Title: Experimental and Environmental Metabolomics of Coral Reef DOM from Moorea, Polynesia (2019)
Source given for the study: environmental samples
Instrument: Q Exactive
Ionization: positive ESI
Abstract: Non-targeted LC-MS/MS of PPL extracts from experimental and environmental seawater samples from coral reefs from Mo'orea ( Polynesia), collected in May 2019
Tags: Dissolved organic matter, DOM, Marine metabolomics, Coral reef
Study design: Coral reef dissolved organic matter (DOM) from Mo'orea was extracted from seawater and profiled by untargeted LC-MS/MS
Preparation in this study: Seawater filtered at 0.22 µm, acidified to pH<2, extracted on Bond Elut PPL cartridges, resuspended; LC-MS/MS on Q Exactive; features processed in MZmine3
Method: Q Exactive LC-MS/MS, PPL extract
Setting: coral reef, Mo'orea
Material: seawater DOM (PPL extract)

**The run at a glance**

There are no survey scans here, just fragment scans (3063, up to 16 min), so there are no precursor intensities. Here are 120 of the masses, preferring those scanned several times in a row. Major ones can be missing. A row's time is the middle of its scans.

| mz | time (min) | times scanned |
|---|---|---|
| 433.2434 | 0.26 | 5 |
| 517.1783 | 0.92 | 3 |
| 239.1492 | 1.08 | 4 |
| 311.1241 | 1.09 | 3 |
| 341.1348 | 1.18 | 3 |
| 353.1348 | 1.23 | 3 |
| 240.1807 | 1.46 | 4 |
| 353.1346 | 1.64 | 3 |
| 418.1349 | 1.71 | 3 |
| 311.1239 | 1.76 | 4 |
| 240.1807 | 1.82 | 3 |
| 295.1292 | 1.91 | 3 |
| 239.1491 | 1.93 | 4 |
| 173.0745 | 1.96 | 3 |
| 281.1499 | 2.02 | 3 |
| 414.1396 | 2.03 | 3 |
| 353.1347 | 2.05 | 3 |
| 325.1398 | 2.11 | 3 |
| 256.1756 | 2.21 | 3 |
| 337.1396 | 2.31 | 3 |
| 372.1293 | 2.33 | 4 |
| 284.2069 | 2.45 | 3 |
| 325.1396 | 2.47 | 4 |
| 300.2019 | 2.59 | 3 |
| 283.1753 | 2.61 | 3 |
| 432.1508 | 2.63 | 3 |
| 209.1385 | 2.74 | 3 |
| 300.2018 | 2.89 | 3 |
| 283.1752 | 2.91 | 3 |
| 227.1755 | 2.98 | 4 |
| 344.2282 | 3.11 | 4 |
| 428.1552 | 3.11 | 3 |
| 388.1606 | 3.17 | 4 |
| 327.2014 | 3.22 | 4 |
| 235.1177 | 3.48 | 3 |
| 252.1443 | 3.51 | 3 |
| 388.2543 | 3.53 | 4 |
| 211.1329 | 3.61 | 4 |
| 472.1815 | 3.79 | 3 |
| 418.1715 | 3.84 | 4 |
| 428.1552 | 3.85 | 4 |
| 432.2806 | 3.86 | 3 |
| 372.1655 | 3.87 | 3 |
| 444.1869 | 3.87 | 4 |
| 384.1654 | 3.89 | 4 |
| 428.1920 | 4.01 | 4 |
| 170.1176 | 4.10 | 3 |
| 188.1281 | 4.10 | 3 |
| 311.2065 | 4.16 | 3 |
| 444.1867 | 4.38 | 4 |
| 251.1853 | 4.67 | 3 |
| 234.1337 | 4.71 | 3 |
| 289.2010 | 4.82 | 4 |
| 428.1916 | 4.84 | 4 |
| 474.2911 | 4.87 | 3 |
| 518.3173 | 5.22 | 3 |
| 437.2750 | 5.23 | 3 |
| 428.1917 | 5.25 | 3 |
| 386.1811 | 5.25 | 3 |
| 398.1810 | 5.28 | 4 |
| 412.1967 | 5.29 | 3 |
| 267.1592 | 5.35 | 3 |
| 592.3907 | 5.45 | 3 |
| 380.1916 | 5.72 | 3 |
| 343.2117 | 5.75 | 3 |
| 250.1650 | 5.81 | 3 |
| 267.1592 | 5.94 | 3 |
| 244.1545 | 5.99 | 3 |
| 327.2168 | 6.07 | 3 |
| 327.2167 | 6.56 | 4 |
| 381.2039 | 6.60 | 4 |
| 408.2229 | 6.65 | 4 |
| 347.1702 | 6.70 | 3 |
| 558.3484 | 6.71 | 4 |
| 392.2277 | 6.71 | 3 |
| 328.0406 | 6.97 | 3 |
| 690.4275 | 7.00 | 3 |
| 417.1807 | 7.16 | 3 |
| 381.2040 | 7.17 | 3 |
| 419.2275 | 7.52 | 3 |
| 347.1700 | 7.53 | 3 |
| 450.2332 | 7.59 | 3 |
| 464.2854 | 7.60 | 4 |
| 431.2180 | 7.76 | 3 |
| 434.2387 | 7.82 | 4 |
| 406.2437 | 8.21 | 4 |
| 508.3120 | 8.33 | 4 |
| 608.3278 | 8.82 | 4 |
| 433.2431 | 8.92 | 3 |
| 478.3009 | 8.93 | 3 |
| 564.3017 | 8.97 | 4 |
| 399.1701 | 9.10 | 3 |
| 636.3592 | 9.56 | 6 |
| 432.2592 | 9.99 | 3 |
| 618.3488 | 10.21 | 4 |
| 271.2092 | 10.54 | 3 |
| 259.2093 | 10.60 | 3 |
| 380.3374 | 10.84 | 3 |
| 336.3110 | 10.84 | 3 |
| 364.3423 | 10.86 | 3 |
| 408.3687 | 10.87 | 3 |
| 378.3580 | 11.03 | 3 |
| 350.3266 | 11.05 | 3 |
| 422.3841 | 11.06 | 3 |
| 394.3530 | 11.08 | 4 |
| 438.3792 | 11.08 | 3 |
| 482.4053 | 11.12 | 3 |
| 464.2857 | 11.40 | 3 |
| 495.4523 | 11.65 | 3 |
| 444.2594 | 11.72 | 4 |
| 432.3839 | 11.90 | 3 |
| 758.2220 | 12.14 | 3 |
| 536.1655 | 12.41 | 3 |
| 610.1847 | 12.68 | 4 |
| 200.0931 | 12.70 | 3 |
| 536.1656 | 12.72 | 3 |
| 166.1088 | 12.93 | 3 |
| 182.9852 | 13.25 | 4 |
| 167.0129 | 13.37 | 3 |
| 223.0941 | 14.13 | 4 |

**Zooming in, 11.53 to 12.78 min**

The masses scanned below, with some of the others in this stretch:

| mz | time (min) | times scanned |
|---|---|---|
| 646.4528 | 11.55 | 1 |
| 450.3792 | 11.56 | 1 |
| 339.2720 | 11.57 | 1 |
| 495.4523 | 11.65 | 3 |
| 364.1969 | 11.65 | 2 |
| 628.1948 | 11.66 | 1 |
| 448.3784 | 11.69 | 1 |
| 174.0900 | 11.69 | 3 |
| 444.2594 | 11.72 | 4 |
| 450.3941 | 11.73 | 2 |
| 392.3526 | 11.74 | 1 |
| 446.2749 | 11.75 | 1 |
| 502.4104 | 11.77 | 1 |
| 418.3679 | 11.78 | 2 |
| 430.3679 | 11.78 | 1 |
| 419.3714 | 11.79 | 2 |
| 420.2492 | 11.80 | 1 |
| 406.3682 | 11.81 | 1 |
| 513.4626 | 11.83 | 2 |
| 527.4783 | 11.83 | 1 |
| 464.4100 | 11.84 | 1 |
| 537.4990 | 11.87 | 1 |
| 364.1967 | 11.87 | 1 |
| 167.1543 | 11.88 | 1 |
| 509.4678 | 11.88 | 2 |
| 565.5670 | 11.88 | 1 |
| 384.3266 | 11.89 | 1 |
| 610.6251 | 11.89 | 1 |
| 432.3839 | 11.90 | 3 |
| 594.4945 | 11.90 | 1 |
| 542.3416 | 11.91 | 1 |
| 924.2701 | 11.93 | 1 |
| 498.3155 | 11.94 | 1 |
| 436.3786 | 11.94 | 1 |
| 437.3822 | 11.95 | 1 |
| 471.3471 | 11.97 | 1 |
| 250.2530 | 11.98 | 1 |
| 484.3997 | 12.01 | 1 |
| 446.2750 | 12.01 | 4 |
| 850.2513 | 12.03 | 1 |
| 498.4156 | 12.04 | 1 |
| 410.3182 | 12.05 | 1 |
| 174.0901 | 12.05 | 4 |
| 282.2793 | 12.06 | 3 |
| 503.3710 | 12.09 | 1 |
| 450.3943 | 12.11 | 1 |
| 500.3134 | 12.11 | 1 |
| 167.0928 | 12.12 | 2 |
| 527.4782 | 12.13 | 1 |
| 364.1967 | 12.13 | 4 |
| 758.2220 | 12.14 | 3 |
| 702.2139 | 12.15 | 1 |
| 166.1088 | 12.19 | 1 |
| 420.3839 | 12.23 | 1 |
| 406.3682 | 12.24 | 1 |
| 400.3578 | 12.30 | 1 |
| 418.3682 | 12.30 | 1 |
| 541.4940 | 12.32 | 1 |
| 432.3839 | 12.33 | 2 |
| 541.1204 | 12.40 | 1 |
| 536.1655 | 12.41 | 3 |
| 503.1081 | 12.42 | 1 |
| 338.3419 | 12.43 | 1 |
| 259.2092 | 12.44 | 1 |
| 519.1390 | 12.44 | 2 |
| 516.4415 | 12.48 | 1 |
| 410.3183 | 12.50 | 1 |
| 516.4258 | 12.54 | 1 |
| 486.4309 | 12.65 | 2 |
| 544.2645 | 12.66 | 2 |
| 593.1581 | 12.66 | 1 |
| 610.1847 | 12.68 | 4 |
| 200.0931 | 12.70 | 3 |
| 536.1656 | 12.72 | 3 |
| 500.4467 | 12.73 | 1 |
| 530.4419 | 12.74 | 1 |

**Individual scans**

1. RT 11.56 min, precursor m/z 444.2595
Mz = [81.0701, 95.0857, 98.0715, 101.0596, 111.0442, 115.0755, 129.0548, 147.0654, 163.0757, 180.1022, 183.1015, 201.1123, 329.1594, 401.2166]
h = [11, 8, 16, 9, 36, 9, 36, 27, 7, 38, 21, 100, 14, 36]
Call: Ion formula probably C22H38NO8+. Estimated probability 0.75.
Fragment ions:
- 401.2166 C20H33O8+ (loss of C2H5N)
- 329.1594 C16H25O7+
- 201.1123 C10H17O4+
- 183.1015 C10H15O3+
- 180.1022 C10H14NO2+
- 163.0757 C10H11O2+
- 147.0654 C6H11O4+
- 115.0755 C6H11O2+
- 111.0442 C6H7O2+
- 101.0596 C5H9O2+
- 95.0857 C7H11+
- 81.0701 C6H9+

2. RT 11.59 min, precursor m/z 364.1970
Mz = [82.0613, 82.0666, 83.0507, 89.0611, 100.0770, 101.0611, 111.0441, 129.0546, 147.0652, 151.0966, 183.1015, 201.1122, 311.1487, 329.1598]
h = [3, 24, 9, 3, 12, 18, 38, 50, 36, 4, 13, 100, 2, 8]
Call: [M+NH4]+ of C16H26O8; a weak lead is 6-[4-(5-carboxypentanoyloxy)butoxy]-6-oxohexanoic acid, O=C(O)CCCCC(=O)OCCCCOC(=O)CCCCC(=O)O or something close to it. Estimated probability 0.51. Class: Carboxylic acids and derivatives.
Fragment ions:
- 329.1598 C16H25O7+ (loss of H2O + NH3)
- 201.1122 C10H17O4+
- 183.1015 C10H15O3+
- 147.0652 C6H11O4+
- 111.0441 C6H7O2+
Candidates for C16H26O8 [M+NH4]+, with the chance of each:
- 6-[4-(5-carboxypentanoyloxy)butoxy]-6-oxohexanoic acid, O=C(O)CCCCC(=O)OCCCCOC(=O)CCCCC(=O)O: 37%
- 6-[3-(5-carboxypentanoyloxy)butoxy]-6-oxohexanoic acid, CC(CCOC(=O)CCCCC(=O)O)OC(=O)CCCCC(=O)O: 15%
- none of these: 48%

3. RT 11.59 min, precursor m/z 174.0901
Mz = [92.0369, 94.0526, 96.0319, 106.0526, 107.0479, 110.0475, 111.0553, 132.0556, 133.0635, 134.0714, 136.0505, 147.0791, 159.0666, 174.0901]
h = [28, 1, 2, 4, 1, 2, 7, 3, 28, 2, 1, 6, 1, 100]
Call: Neutral losses: HCN to 147.0791. Fragments with one fitting formula: 134.0714 C7H8N3+, 132.0556 C7H6N3+.

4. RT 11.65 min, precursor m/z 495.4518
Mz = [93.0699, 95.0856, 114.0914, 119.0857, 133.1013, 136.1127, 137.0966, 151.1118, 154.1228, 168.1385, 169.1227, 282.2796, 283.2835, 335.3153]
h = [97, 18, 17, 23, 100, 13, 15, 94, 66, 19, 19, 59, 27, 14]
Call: Ion formula probably C30H59N2O3+. This ion alone may not settle the call. Estimated probability 0.59.
Fragment ions:
- 282.2796 C18H36NO+
- 169.1227 C10H17O2+
- 168.1385 C10H18NO+
- 154.1228 C9H16NO+
- 151.1118 C10H15O+
- 137.0966 C9H13O+
- 136.1127 C9H14N+
- 133.1013 C10H13+
- 119.0857 C9H11+
- 114.0914 C6H12NO+
- 95.0856 C7H11+
- 93.0699 C7H9+

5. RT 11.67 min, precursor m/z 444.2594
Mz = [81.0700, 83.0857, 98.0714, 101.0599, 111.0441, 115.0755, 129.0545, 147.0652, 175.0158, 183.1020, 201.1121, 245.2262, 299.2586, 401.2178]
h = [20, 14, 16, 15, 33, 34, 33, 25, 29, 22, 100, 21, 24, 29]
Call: Ion formula probably C22H38NO8+. Estimated probability 0.75.
Fragment ions:
- 401.2178 C20H33O8+ (loss of C2H5N)
- 299.2586 C18H35O3+
- 245.2262 C18H29+
- 201.1121 C10H17O4+
- 183.1020 C10H15O3+
- 147.0652 C6H11O4+
- 115.0755 C6H11O2+
- 111.0441 C6H7O2+
- 101.0599 C5H9O2+
- 83.0857 C6H11+
- 81.0700 C6H9+

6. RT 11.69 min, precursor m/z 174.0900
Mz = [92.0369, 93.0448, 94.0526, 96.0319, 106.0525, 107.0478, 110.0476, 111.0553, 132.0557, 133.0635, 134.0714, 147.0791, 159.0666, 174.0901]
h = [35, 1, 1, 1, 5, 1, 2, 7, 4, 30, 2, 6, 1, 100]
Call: Neutral losses: HCN to 147.0791. Fragments with one fitting formula: 134.0714 C7H8N3+, 132.0557 C7H6N3+.

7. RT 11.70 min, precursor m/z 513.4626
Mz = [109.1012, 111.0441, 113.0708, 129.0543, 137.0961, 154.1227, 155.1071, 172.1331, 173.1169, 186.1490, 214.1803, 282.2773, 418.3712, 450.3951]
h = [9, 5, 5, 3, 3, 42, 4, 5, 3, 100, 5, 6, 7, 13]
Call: Ion formula probably C30H61N2O4+. Estimated probability 0.85.
Fragment ions:
- 450.3951 C28H52NO3+
- 214.1803 C12H24NO2+
- 186.1490 C10H20NO2+
- 172.1331 C9H18NO2+
- 154.1227 C9H16NO+
- 113.0708 C5H9N2O+
- 111.0441 C6H7O2+
- 109.1012 C8H13+

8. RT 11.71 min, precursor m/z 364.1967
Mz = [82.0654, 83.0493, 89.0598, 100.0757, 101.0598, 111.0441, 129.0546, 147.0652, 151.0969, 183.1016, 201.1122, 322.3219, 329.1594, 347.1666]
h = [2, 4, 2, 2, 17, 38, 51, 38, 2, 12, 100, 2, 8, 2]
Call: [M+NH4]+ of C16H26O8; a weak lead is 6-[4-(5-carboxypentanoyloxy)butoxy]-6-oxohexanoic acid, O=C(O)CCCCC(=O)OCCCCOC(=O)CCCCC(=O)O or something close to it. Estimated probability 0.51. Class: Carboxylic acids and derivatives.
Fragment ions:
- 329.1594 C16H25O7+ (loss of H2O + NH3)
- 201.1122 C10H17O4+
- 183.1016 C10H15O3+
- 147.0652 C6H11O4+
- 111.0441 C6H7O2+
- 101.0598 C5H9O2+
Candidates for C16H26O8 [M+NH4]+, with the chance of each:
- 6-[4-(5-carboxypentanoyloxy)butoxy]-6-oxohexanoic acid, O=C(O)CCCCC(=O)OCCCCOC(=O)CCCCC(=O)O: 37%
- 6-[3-(5-carboxypentanoyloxy)butoxy]-6-oxohexanoic acid, CC(CCOC(=O)CCCCC(=O)O)OC(=O)CCCCC(=O)O: 15%
- none of these: 48%

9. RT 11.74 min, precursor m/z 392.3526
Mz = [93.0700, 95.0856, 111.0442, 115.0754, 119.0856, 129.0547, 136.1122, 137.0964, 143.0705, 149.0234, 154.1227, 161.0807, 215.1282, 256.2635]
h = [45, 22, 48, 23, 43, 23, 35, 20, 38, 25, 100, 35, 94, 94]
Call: Composition C25H46NO2+; not identified further. A better scan would help confirm this. Estimated probability 0.96.
Fragment ions:
- 256.2635 C16H34NO+
- 154.1227 C9H16NO+
- 137.0964 C9H13O+
- 136.1122 C9H14N+
- 119.0856 C9H11+
- 115.0754 C6H11O2+
- 111.0442 C6H7O2+
- 95.0856 C7H11+
- 93.0700 C7H9+

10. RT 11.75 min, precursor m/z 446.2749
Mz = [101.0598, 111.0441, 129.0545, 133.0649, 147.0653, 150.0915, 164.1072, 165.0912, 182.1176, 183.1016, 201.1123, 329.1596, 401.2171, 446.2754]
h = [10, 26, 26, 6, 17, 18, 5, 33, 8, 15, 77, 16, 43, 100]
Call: Ion formula probably C22H40NO8+. Estimated probability 0.72.
Fragment ions:
- 446.2754 precursor
- 401.2171 C20H33O8+ (loss of C2H7N)
- 329.1596 C16H25O7+
- 201.1123 C10H17O4+
- 183.1016 C10H15O3+
- 182.1176 C10H16NO2+
- 165.0912 C10H13O2+
- 164.1072 C10H14NO+
- 150.0915 C9H12NO+
- 147.0653 C6H11O4+
- 133.0649 C9H9O+
- 111.0441 C6H7O2+
- 101.0598 C5H9O2+

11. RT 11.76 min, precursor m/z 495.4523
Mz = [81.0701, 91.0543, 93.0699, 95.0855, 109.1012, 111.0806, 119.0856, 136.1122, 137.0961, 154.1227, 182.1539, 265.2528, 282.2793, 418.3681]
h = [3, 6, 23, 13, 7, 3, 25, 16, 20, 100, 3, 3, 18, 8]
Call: Ion formula probably C30H59N2O3+. This ion alone may not settle the call. Estimated probability 0.88.
Fragment ions:
- 418.3681 C27H48NO2+
- 282.2793 C18H36NO+
- 154.1227 C9H16NO+
- 137.0961 C9H13O+
- 136.1122 C9H14N+
- 119.0856 C9H11+
- 109.1012 C8H13+
- 95.0855 C7H11+
- 93.0699 C7H9+
- 91.0543 C7H7+

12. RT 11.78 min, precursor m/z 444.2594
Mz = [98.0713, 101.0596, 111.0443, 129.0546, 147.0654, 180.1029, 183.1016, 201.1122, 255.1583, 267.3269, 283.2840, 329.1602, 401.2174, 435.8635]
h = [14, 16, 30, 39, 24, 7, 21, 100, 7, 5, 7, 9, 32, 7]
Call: Ion formula probably C22H38NO8+. A better scan would help confirm this. Estimated probability 0.74.
Fragment ions:
- 401.2174 C20H33O8+ (loss of C2H5N)
- 329.1602 C16H25O7+
- 255.1583 C14H23O4+
- 201.1122 C10H17O4+
- 183.1016 C10H15O3+
- 180.1029 C10H14NO2+
- 147.0654 C6H11O4+
- 111.0443 C6H7O2+
- 101.0596 C5H9O2+

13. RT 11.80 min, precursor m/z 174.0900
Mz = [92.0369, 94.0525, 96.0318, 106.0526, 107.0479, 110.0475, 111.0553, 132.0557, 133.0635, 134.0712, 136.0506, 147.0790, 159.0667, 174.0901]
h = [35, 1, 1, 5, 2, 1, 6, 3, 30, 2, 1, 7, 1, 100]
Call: Neutral losses: HCN to 147.0790. Fragments with one fitting formula: 134.0712 C7H8N3+, 132.0557 C7H6N3+.

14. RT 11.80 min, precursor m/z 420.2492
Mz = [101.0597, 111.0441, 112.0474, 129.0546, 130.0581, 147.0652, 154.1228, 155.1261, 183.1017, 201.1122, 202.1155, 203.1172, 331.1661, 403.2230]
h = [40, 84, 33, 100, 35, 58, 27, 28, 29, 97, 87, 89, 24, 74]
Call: Neutral losses: NH3 to 403.2230. Fragments with one fitting formula: 154.1228 C9H16NO+, 147.0652 C6H11O4+, 111.0441 C6H7O2+, 101.0597 C5H9O2+.

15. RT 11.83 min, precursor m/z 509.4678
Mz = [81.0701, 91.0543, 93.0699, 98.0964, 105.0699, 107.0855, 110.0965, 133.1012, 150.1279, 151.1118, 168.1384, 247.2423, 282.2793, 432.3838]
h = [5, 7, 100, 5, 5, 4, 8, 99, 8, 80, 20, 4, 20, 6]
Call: Ion formula probably C31H61N2O3+. This ion alone may not settle the call. Estimated probability 0.75.
Fragment ions:
- 432.3838 C28H50NO2+
- 282.2793 C18H36NO+
- 168.1384 C10H18NO+
- 151.1118 C10H15O+
- 150.1279 C10H16N+
- 133.1012 C10H13+
- 110.0965 C7H12N+
- 107.0855 C8H11+
- 105.0699 C8H9+
- 98.0964 C6H12N+
- 93.0699 C7H9+
- 91.0543 C7H7+
- 81.0701 C6H9+

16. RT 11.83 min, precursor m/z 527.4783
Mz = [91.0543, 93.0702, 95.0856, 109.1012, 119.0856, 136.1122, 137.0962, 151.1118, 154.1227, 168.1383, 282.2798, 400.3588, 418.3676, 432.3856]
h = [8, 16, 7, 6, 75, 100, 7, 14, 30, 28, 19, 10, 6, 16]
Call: C31H63N2O4+; most likely C31H59NO4 as [M+NH4]+. No structure assigned. Estimated probability 0.71.
Fragment ions:
- 282.2798 C18H36NO+
- 168.1383 C10H18NO+
- 154.1227 C9H16NO+
- 151.1118 C10H15O+
- 137.0962 C9H13O+
- 136.1122 C9H14N+
- 119.0856 C9H11+
- 109.1012 C8H13+
- 95.0856 C7H11+
- 93.0702 C7H9+
- 91.0543 C7H7+

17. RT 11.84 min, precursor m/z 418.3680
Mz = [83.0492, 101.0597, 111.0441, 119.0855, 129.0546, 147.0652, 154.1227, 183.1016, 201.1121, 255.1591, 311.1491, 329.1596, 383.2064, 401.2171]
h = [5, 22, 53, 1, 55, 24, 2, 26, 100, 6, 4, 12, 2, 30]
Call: Composition C27H48NO2+; not identified further. This ion alone may not settle the call. Much of the strong signal is not assigned to this ion.

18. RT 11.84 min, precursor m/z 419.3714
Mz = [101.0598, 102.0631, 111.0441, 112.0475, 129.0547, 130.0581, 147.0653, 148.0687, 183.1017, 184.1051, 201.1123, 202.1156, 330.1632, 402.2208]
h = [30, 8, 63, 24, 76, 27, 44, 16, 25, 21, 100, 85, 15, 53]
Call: Ion formula probably C27H48NO2+. The selected precursor is its M+1 isotope peak.

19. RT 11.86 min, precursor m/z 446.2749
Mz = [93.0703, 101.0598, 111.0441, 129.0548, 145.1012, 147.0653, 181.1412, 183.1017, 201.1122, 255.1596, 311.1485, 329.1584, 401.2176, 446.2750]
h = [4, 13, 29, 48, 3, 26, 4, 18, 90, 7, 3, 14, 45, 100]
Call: Ion formula probably C22H40NO8+. Estimated probability 0.72.
Fragment ions:
- 446.2750 precursor
- 401.2176 C20H33O8+ (loss of C2H7N)
- 255.1596 C14H23O4+
- 201.1122 C10H17O4+
- 183.1017 C10H15O3+
- 147.0653 C6H11O4+
- 111.0441 C6H7O2+
- 101.0598 C5H9O2+
- 93.0703 C7H9+

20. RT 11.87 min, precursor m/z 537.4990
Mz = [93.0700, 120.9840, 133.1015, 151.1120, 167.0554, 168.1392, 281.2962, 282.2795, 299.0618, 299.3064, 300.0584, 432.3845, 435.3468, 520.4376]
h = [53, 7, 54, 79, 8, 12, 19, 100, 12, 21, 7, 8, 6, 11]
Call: Ion formula probably C33H65N2O3+. Estimated probability 0.64.
Fragment ions:
- 299.3064 C18H39N2O+
- 282.2795 C18H36NO+
- 281.2962 C18H37N2+
- 168.1392 C10H18NO+
- 151.1120 C10H15O+
- 133.1015 C10H13+
- 93.0700 C7H9+

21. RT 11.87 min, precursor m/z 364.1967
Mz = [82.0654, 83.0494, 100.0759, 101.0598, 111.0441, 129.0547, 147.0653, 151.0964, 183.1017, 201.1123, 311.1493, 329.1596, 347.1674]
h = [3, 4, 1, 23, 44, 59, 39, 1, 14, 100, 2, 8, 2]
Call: [M+NH4]+ of C16H26O8; a weak lead is 6-[4-(5-carboxypentanoyloxy)butoxy]-6-oxohexanoic acid, O=C(O)CCCCC(=O)OCCCCOC(=O)CCCCC(=O)O or something close to it. Estimated probability 0.51. Class: Carboxylic acids and derivatives.
Fragment ions:
- 329.1596 C16H25O7+ (loss of H2O + NH3)
- 201.1123 C10H17O4+
- 183.1017 C10H15O3+
- 147.0653 C6H11O4+
- 111.0441 C6H7O2+
- 101.0598 C5H9O2+
- 83.0494 C5H7O+
Candidates for C16H26O8 [M+NH4]+, with the chance of each:
- 6-[4-(5-carboxypentanoyloxy)butoxy]-6-oxohexanoic acid, O=C(O)CCCCC(=O)OCCCCOC(=O)CCCCC(=O)O: 37%
- 6-[3-(5-carboxypentanoyloxy)butoxy]-6-oxohexanoic acid, CC(CCOC(=O)CCCCC(=O)O)OC(=O)CCCCC(=O)O: 15%
- none of these: 48%

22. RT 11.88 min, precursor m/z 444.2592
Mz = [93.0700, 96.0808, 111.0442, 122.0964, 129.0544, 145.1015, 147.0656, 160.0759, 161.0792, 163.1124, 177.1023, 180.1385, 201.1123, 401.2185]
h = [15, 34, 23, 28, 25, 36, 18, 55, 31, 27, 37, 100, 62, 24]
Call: Ion formula probably C22H38NO8+. A better scan would help confirm this. Estimated probability 0.73.
Fragment ions:
- 201.1123 C10H17O4+
- 180.1385 C11H18NO+
- 163.1124 C11H15O+
- 160.0759 C10H10NO+
- 147.0656 C6H11O4+
- 145.1015 C11H13+
- 111.0442 C6H7O2+
- 93.0700 C7H9+

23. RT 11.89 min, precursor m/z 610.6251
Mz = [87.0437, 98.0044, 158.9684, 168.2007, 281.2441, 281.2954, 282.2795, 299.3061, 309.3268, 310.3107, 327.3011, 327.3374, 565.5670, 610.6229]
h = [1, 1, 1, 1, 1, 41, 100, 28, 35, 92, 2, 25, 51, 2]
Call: Ion formula probably C38H80N3O2+. This ion alone may not settle the call. Estimated probability 0.61.
Fragment ions:
- 610.6229 precursor
- 565.5670 C36H73N2O2+ (loss of C2H7N)
- 327.3374 C20H43N2O+
- 310.3107 C20H40NO+
- 309.3268 C20H41N2+
- 299.3061 C18H39N2O+
- 282.2795 C18H36NO+
- 281.2954 C18H37N2+

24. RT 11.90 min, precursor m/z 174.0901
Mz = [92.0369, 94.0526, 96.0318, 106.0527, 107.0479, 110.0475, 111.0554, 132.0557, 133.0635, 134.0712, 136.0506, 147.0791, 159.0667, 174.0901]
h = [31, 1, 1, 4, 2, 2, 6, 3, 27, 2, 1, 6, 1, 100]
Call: Neutral losses: HCN to 147.0791. Fragments with one fitting formula: 134.0712 C7H8N3+, 132.0557 C7H6N3+.

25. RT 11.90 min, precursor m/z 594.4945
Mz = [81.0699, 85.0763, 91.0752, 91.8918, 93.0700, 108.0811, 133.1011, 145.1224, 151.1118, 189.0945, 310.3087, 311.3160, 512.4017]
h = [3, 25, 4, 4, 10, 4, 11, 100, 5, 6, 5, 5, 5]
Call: C32H68NO8+; most likely C32H64O8 as [M+NH4]+. No structure assigned. Estimated probability 0.76. Class: Organooxygen compounds. A better scan would help confirm this.
Fragment ions:
- 151.1118 C10H15O+
- 145.1224 C8H17O2+
- 133.1011 C10H13+
- 93.0700 C7H9+
Candidates for C32H64O8 [M+NH4]+, with the chance of each:
- CCCCCCCCC=CCCCCCCCCOCCOCCOCCOCCOCCOCCOCCO: 40%
- none of these: 60%

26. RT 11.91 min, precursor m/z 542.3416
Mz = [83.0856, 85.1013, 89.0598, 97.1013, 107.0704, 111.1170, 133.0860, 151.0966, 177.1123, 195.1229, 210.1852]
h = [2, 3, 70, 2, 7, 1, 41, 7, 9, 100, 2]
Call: Fragments with one fitting formula: 151.0966 C6H15O4+, 133.0860 C6H13O3+, 107.0704 C4H11O3+, 89.0598 C4H9O2+. Often a marker: 133.0860 (polyethylene glycol unit), 89.0598 (polyethylene glycol unit); isomers are possible.

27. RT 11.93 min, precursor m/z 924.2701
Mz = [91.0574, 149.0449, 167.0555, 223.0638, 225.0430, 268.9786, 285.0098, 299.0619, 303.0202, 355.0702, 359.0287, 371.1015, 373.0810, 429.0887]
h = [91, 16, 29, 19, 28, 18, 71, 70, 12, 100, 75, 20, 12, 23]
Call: Reads as siloxane background ion. Estimated probability 0.95.

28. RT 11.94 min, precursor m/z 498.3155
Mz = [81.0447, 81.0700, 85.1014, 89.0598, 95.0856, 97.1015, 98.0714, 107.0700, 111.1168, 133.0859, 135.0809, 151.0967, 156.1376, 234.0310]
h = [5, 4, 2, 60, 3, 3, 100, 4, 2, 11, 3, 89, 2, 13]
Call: Fragments with one fitting formula: 151.0967 C6H15O4+, 133.0859 C6H13O3+, 98.0714 C4H8N3+, 89.0598 C4H9O2+, 81.0447 C4H5N2+. Often a marker: 89.0598 (polyethylene glycol unit); isomers are possible.

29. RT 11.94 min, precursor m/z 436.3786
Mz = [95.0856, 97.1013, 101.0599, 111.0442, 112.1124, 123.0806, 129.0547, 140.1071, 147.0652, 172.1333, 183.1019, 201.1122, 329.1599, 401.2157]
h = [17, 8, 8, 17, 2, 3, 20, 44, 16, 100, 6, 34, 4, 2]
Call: C27H50NO3+; most likely C27H49NO3 as [M+H]+. No structure assigned. Estimated probability 0.76.
Fragment ions:
- 183.1019 C10H15O3+
- 172.1333 C9H18NO2+
- 140.1071 C8H14NO+
- 111.0442 C6H7O2+
- 101.0599 C5H9O2+
- 97.1013 C7H13+
- 95.0856 C7H11+

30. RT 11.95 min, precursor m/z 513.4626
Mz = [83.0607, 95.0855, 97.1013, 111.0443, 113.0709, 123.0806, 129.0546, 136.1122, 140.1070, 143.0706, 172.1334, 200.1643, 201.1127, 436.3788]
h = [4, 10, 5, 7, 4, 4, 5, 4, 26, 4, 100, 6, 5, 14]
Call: Ion formula probably C30H61N2O4+. This ion alone may not settle the call. Estimated probability 0.71.
Fragment ions:
- 436.3788 C27H50NO3+
- 201.1127 C10H17O4+
- 200.1643 C11H22NO2+
- 172.1334 C9H18NO2+
- 140.1070 C8H14NO+
- 123.0806 C8H11O+
- 111.0443 C6H7O2+
- 97.1013 C7H13+
- 95.0855 C7H11+
- 83.0607 C4H7N2+

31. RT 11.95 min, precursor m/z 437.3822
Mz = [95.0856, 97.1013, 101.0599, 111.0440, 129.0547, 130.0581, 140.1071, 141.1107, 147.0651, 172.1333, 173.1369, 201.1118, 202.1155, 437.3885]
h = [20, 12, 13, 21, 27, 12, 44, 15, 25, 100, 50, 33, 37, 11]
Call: C27H50NO3+; most likely C27H49NO3 as [M+H]+. No structure assigned. The selected precursor is its M+1 isotope peak. Estimated probability 0.72.

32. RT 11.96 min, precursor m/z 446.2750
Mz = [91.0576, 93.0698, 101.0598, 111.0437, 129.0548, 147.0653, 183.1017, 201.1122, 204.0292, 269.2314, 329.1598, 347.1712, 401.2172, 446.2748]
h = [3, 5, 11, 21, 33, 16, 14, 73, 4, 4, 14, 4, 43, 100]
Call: Ion formula probably C22H40NO8+. Estimated probability 0.72.
Fragment ions:
- 446.2748 precursor
- 401.2172 C20H33O8+ (loss of C2H7N)
- 347.1712 C16H27O8+ (loss of C6H13N)
- 329.1598 C16H25O7+
- 204.0292 C10H6NO4+
- 201.1122 C10H17O4+
- 183.1017 C10H15O3+
- 147.0653 C6H11O4+
- 111.0437 C6H7O2+
- 101.0598 C5H9O2+
- 93.0698 C7H9+

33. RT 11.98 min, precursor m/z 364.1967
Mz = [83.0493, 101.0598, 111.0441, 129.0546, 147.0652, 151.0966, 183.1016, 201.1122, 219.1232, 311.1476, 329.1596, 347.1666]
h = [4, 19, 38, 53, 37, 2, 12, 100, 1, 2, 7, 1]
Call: [M+NH4]+ of C16H26O8; a weak lead is 6-[4-(5-carboxypentanoyloxy)butoxy]-6-oxohexanoic acid, O=C(O)CCCCC(=O)OCCCCOC(=O)CCCCC(=O)O or something close to it. Estimated probability 0.51. Class: Carboxylic acids and derivatives.
Fragment ions:
- 329.1596 C16H25O7+ (loss of H2O + NH3)
- 201.1122 C10H17O4+
- 183.1016 C10H15O3+
- 147.0652 C6H11O4+
- 111.0441 C6H7O2+
- 101.0598 C5H9O2+
Candidates for C16H26O8 [M+NH4]+, with the chance of each:
- 6-[4-(5-carboxypentanoyloxy)butoxy]-6-oxohexanoic acid, O=C(O)CCCCC(=O)OCCCCOC(=O)CCCCC(=O)O: 37%
- 6-[3-(5-carboxypentanoyloxy)butoxy]-6-oxohexanoic acid, CC(CCOC(=O)CCCCC(=O)O)OC(=O)CCCCC(=O)O: 15%
- none of these: 48%

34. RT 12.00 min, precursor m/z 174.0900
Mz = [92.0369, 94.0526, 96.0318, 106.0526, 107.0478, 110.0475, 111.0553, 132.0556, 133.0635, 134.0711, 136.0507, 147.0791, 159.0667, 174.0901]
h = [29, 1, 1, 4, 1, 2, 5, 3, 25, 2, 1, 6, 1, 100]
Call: Neutral losses: HCN to 147.0791. Fragments with one fitting formula: 134.0711 C7H8N3+, 132.0556 C7H6N3+.

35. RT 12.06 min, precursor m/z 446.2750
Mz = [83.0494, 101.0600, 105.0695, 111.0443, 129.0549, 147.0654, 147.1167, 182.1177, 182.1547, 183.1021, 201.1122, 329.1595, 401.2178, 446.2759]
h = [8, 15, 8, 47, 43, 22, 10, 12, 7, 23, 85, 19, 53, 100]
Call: Ion formula probably C22H40NO8+. Estimated probability 0.72.
Fragment ions:
- 446.2759 precursor
- 401.2178 C20H33O8+ (loss of C2H7N)
- 329.1595 C16H25O7+
- 201.1122 C10H17O4+
- 183.1021 C10H15O3+
- 182.1547 C11H20NO+
- 182.1177 C10H16NO2+
- 147.1167 C11H15+
- 147.0654 C6H11O4+
- 111.0443 C6H7O2+
- 105.0695 C8H9+
- 101.0600 C5H9O2+
- 83.0494 C5H7O+

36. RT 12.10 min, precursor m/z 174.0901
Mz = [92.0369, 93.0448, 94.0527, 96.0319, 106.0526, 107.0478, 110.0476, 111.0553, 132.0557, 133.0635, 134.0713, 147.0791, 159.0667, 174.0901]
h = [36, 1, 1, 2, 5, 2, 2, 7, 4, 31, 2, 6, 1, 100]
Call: Neutral losses: HCN to 147.0791. Fragments with one fitting formula: 134.0713 C7H8N3+, 132.0557 C7H6N3+.

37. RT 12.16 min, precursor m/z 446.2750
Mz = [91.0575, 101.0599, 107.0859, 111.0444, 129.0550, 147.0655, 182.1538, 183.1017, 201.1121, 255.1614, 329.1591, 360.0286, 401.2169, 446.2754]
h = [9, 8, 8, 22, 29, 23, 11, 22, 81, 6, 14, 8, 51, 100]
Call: Ion formula probably C22H40NO8+. Estimated probability 0.72.
Fragment ions:
- 446.2754 precursor
- 401.2169 C20H33O8+ (loss of C2H7N)
- 329.1591 C16H25O7+
- 201.1121 C10H17O4+
- 183.1017 C10H15O3+
- 182.1538 C11H20NO+
- 147.0655 C6H11O4+
- 111.0444 C6H7O2+
- 107.0859 C8H11+
- 101.0599 C5H9O2+

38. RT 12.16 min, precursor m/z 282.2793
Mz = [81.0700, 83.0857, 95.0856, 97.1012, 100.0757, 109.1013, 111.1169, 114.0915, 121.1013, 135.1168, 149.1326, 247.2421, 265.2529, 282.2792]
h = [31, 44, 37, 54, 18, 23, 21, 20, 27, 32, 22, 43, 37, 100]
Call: A weak lead: FA 18:1 amide, C18H35NO, [M+H]+. Estimated probability 0.64.
Fragment ions:
- 282.2792 precursor
- 265.2529 C18H33O+ (loss of NH3)
- 247.2421 C18H31+ (loss of H2O + NH3)
- 149.1326 C11H17+
- 135.1168 C10H15+
- 121.1013 C9H13+
- 114.0915 C6H12NO+
- 111.1169 C8H15+
- 109.1013 C8H13+
- 100.0757 C5H10NO+
- 97.1012 C7H13+
- 95.0856 C7H11+
- 83.0857 C6H11+
- 81.0700 C6H9+

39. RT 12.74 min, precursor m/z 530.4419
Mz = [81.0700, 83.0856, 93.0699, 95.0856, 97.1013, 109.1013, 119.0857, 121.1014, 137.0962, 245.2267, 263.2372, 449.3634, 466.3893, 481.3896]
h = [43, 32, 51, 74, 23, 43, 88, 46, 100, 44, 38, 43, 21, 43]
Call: Ion formula probably C30H60NO6+. Estimated probability 0.88.
Fragment ions:
- 481.3896 C29H53O5+
- 466.3893 C28H52NO4+
- 449.3634 C28H49O4+
- 263.2372 C18H31O+
- 245.2267 C18H29+
- 137.0962 C9H13O+
- 121.1014 C9H13+
- 119.0857 C9H11+
- 109.1013 C8H13+
- 97.1013 C7H13+
- 95.0856 C7H11+
- 93.0699 C7H9+
- 83.0856 C6H11+
- 81.0700 C6H9+

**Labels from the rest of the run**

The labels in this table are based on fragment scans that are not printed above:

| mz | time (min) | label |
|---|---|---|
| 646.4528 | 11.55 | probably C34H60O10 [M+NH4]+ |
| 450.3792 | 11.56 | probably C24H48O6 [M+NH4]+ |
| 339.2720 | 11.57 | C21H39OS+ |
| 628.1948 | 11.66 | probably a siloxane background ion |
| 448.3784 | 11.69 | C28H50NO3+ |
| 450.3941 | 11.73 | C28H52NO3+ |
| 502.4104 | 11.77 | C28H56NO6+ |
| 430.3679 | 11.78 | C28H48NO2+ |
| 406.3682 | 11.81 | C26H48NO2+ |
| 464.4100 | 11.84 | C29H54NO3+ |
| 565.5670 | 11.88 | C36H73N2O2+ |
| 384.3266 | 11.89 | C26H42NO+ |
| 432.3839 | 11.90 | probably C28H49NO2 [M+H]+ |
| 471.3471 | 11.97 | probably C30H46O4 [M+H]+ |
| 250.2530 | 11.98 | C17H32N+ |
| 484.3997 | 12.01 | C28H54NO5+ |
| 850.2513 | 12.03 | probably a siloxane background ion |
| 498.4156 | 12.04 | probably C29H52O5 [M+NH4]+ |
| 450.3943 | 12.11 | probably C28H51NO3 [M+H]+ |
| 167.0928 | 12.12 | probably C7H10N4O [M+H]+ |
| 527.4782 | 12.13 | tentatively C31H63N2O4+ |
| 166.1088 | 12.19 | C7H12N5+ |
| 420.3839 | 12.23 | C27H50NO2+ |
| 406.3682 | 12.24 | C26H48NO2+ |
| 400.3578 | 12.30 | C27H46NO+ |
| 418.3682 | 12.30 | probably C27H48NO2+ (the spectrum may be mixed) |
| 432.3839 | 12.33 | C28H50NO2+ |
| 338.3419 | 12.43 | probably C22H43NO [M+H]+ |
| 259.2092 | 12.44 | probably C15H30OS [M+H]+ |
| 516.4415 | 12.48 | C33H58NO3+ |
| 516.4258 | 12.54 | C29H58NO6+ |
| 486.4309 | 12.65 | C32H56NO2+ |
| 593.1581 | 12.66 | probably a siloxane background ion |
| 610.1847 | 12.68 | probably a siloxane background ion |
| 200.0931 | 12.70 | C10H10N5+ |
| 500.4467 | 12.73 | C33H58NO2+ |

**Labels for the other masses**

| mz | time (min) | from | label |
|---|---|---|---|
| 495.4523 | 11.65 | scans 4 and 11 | tentatively C30H59N2O3+ |
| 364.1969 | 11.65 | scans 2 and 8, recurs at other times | tentatively 6-[4-(5-carboxypentanoyloxy)butoxy]-6-oxohexanoic acid or an isomer, C16H26O8 [M+NH4]+, usually a lab contaminant (perhaps background, or a peak's tail) |
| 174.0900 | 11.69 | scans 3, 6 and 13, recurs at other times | no label (perhaps background, or a peak's tail) |
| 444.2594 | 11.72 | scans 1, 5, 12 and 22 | tentatively C22H38NO8+ |
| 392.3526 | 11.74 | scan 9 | probably C25H46NO2+ |
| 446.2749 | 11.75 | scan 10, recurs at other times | tentatively C22H40NO8+ (perhaps background, or a peak's tail) |
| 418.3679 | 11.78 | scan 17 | probably C27H48NO2+ (the spectrum may be mixed) |
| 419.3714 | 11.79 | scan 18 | perhaps an isotope peak of C27H48NO2+ |
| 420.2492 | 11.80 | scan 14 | no label |
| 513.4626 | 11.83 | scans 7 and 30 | tentatively C30H61N2O4+ |
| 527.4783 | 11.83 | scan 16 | probably C31H59NO4 [M+NH4]+ |
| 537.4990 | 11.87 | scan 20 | tentatively C33H65N2O3+ |
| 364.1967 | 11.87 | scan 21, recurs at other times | tentatively 6-[4-(5-carboxypentanoyloxy)butoxy]-6-oxohexanoic acid or an isomer, C16H26O8 [M+NH4]+, usually a lab contaminant (perhaps background, or a peak's tail) |
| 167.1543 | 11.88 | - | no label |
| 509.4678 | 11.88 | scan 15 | tentatively C31H61N2O3+ |
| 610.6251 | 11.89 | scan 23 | tentatively C38H80N3O2+ |
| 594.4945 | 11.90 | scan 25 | probably C32H64O8 [M+NH4]+ |
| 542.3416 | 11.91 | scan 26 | no label |
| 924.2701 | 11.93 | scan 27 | probably a siloxane background ion |
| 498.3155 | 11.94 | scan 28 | no label |
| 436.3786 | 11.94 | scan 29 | probably C27H49NO3 [M+H]+ |
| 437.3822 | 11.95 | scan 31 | perhaps an isotope peak of C27H50NO3+ |
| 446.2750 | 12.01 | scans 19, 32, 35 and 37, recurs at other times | tentatively C22H40NO8+ (perhaps background, or a peak's tail) |
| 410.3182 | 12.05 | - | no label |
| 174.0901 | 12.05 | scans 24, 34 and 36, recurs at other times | no label (perhaps background, or a peak's tail) |
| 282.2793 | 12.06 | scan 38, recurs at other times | tentatively FA 18:1 amide, C18H35NO [M+H]+, usually a lab contaminant (perhaps background, or a peak's tail) |
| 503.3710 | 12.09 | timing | probably [M+Na]+ of the molecule that gives 498.4156 (C29H52O5) |
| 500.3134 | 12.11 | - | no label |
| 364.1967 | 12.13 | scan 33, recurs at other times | tentatively 6-[4-(5-carboxypentanoyloxy)butoxy]-6-oxohexanoic acid or an isomer, C16H26O8 [M+NH4]+, usually a lab contaminant (perhaps background, or a peak's tail) |
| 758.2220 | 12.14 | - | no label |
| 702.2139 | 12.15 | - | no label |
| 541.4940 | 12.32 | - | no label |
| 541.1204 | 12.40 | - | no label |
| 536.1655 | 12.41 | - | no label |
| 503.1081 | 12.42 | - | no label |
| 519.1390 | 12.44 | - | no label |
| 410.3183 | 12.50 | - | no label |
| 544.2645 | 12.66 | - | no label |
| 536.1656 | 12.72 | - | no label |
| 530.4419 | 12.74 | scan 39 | tentatively C30H60NO6+ |

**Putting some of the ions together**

- At 12.04 min, 2 masses probably come from one molecule, C29H52O5: 498.4156 [M+NH4]+ and 503.3710 [M+Na]+.